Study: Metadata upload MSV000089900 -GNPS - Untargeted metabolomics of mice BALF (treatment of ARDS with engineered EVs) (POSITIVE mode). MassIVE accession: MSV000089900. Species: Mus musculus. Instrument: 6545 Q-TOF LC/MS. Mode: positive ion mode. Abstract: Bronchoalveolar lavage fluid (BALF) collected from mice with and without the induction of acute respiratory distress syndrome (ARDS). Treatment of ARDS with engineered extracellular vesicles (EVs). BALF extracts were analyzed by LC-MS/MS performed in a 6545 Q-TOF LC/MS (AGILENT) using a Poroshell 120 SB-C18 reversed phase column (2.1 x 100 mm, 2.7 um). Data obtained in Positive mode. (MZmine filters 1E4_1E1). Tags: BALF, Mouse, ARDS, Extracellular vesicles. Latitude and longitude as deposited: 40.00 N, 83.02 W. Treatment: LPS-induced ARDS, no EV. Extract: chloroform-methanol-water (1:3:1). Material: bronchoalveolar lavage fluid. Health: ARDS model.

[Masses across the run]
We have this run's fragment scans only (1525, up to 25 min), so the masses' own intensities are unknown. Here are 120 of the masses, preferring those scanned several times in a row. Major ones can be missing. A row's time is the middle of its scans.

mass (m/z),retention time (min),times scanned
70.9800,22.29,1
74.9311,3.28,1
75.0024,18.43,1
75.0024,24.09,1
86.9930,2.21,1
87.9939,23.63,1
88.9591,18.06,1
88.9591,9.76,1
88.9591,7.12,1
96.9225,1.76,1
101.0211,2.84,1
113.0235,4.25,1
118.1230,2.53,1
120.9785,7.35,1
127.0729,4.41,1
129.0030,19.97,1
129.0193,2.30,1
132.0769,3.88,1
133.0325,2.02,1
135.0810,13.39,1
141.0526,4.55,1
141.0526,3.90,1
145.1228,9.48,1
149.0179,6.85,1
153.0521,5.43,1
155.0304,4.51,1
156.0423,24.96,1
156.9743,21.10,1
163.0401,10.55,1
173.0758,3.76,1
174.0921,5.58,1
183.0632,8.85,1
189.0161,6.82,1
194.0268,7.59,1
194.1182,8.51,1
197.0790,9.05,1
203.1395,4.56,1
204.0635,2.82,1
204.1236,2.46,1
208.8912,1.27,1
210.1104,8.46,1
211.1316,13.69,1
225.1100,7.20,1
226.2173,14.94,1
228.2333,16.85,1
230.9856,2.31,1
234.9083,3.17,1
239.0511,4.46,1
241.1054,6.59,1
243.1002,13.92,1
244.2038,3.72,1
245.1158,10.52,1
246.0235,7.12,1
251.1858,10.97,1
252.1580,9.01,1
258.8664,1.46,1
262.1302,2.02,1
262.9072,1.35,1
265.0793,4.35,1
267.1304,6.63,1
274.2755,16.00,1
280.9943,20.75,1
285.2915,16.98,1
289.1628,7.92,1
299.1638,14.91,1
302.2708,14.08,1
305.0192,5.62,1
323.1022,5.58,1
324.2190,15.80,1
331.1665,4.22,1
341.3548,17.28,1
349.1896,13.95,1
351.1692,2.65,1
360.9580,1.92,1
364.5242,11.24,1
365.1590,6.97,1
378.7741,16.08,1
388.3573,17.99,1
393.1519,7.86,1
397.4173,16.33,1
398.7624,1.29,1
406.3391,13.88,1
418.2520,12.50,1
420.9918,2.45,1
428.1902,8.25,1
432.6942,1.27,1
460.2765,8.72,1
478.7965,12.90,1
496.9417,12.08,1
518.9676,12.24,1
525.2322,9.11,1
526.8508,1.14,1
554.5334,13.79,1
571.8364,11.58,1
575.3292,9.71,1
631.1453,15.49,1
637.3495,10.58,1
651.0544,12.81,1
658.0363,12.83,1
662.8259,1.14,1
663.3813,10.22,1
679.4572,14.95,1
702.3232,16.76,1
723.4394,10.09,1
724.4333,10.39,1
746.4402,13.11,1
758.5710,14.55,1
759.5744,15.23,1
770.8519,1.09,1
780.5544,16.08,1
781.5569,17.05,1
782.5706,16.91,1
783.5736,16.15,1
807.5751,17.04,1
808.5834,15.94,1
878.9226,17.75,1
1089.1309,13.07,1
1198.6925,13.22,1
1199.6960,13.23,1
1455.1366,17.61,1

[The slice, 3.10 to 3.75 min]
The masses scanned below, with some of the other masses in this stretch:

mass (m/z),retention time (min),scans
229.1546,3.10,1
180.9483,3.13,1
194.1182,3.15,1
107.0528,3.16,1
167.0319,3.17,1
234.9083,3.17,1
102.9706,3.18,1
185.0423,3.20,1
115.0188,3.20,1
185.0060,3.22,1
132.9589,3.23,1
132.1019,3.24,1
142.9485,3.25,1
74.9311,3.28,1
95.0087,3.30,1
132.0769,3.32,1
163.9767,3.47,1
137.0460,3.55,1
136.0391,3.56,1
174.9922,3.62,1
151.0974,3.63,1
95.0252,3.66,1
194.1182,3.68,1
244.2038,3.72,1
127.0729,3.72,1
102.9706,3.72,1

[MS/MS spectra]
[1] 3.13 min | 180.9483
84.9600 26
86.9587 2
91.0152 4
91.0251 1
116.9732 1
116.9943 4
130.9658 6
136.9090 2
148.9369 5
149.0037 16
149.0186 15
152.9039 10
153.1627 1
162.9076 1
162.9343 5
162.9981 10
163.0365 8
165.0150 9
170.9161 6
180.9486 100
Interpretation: Reads as inorganic or metal-containing ion. A better scan would help confirm this.

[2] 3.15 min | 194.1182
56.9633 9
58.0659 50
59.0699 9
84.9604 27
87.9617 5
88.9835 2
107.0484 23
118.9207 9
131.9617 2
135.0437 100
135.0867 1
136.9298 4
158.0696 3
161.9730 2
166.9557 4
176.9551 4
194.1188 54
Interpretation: Composition C11H16NO2+; not identified further.
Structure candidates for C11H16NO2 [M]+, most likely first:
  (4-carboxyphenyl)methyl-trimethylazanium, C[N+](C)(C)Cc1ccc(C(=O)O)cc1: 36%
  (3-carboxyphenyl)methyl-trimethylazanium, C[N+](C)(C)Cc1cccc(C(=O)O)c1: 5%
  not listed: 59%
Peak formulas, by exact mass:
  194.1188 C11H16NO2+ precursor
  135.0437 C8H7O2+ (C3H9N lost)
  107.0484 C7H7O+ (C4H9NO lost)
  58.0659 C3H8N+

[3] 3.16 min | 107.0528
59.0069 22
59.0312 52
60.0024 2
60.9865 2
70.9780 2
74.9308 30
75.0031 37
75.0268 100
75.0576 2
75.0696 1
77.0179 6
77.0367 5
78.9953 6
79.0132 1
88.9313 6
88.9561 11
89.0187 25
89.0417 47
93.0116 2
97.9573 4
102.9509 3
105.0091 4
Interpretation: Tentative composition C4H11OS+. Some main peaks are unassigned, so the spectrum may be mixed.

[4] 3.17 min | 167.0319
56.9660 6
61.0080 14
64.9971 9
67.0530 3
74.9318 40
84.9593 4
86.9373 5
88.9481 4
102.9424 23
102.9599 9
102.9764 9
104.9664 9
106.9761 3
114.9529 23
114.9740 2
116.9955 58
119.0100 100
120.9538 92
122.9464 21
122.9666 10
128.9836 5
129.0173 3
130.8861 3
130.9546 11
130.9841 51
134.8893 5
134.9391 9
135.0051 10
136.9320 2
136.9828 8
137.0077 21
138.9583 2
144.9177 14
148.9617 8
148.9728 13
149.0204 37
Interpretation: Reads as inorganic or metal-containing ion.

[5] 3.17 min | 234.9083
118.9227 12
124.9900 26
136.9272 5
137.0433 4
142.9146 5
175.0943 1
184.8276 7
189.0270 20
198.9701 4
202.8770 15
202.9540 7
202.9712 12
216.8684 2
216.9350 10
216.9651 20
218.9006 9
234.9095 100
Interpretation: Reads as inorganic or metal-containing ion.

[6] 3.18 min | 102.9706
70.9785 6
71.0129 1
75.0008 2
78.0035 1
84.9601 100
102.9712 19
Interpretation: Reads as inorganic or metal-containing ion.

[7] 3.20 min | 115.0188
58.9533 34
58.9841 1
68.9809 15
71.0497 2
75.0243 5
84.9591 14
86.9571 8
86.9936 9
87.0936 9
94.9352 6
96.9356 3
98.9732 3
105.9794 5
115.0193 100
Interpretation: Reads as inorganic or metal-containing ion.

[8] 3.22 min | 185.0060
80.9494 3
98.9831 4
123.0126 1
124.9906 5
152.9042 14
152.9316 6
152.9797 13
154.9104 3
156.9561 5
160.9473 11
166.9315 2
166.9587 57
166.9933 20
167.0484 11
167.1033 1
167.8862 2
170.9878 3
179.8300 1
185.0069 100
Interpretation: Reads as inorganic or metal-containing ion.

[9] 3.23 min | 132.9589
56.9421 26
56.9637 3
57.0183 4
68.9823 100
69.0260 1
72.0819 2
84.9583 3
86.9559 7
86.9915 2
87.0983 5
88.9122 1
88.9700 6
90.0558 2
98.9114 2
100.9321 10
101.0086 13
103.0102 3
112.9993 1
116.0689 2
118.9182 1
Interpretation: Reads as inorganic or metal-containing ion.

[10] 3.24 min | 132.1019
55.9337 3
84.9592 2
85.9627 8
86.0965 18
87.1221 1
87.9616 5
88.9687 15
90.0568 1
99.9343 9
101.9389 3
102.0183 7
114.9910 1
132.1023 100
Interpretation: Composition C6H14NO2+; not identified further. A better scan would help confirm this.

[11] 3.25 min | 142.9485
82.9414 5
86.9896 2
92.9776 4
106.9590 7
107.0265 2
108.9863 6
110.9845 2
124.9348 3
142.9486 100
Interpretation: Reads as inorganic or metal-containing ion.

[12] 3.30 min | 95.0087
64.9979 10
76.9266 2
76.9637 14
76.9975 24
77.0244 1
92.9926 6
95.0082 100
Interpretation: Precursor loses H2O to 76.9975, CH2O to 64.9979.

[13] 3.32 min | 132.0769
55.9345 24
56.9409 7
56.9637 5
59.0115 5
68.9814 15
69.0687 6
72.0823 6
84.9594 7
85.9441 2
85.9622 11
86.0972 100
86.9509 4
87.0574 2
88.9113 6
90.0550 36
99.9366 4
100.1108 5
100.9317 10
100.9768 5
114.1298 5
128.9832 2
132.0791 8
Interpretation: Tentative composition C4H10N3O2+. This spectrum alone may not be enough to confirm it. Some main peaks are unassigned, so the spectrum may be mixed.

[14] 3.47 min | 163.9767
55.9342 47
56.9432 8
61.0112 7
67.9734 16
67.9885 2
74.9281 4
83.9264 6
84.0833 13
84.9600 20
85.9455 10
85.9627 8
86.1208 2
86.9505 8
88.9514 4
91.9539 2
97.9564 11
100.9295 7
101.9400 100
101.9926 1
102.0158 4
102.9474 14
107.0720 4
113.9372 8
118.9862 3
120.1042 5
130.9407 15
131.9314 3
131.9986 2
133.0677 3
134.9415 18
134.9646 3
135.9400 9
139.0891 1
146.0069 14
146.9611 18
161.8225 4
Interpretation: Reads as inorganic or metal-containing ion.

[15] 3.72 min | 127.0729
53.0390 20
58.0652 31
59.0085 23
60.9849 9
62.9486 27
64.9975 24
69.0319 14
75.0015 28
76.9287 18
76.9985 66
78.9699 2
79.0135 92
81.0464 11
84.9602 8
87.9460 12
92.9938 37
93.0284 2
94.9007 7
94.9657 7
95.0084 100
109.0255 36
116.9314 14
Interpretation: Unknown.

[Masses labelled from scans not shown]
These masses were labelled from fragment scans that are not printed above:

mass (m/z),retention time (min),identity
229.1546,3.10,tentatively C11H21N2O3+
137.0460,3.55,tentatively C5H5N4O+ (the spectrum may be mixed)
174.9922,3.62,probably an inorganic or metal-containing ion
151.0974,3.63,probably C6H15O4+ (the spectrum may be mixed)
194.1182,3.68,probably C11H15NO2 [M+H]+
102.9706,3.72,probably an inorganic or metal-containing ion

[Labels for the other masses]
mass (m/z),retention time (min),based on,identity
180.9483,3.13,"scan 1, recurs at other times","probably an inorganic or metal-containing ion (perhaps background, or a peak's tail)"
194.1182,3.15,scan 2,C11H16NO2+
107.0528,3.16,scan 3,tentatively C4H11OS+ (the spectrum may be mixed)
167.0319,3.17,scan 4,probably an inorganic or metal-containing ion
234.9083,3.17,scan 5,probably an inorganic or metal-containing ion
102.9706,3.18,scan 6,probably an inorganic or metal-containing ion
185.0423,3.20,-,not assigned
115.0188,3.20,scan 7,probably an inorganic or metal-containing ion
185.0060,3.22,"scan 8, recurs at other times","probably an inorganic or metal-containing ion (perhaps background, or a peak's tail)"
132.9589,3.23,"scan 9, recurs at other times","probably an inorganic or metal-containing ion (perhaps background, or a peak's tail)"
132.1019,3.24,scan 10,probably C6H14NO2+
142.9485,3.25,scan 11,probably an inorganic or metal-containing ion
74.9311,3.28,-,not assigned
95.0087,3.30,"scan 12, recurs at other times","not assigned (perhaps background, or a peak's tail)"
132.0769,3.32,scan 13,tentatively C4H10N3O2+ (the spectrum may be mixed)
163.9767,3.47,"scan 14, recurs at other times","probably an inorganic or metal-containing ion (perhaps background, or a peak's tail)"
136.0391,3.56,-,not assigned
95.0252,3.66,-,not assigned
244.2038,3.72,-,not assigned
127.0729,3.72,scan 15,not assigned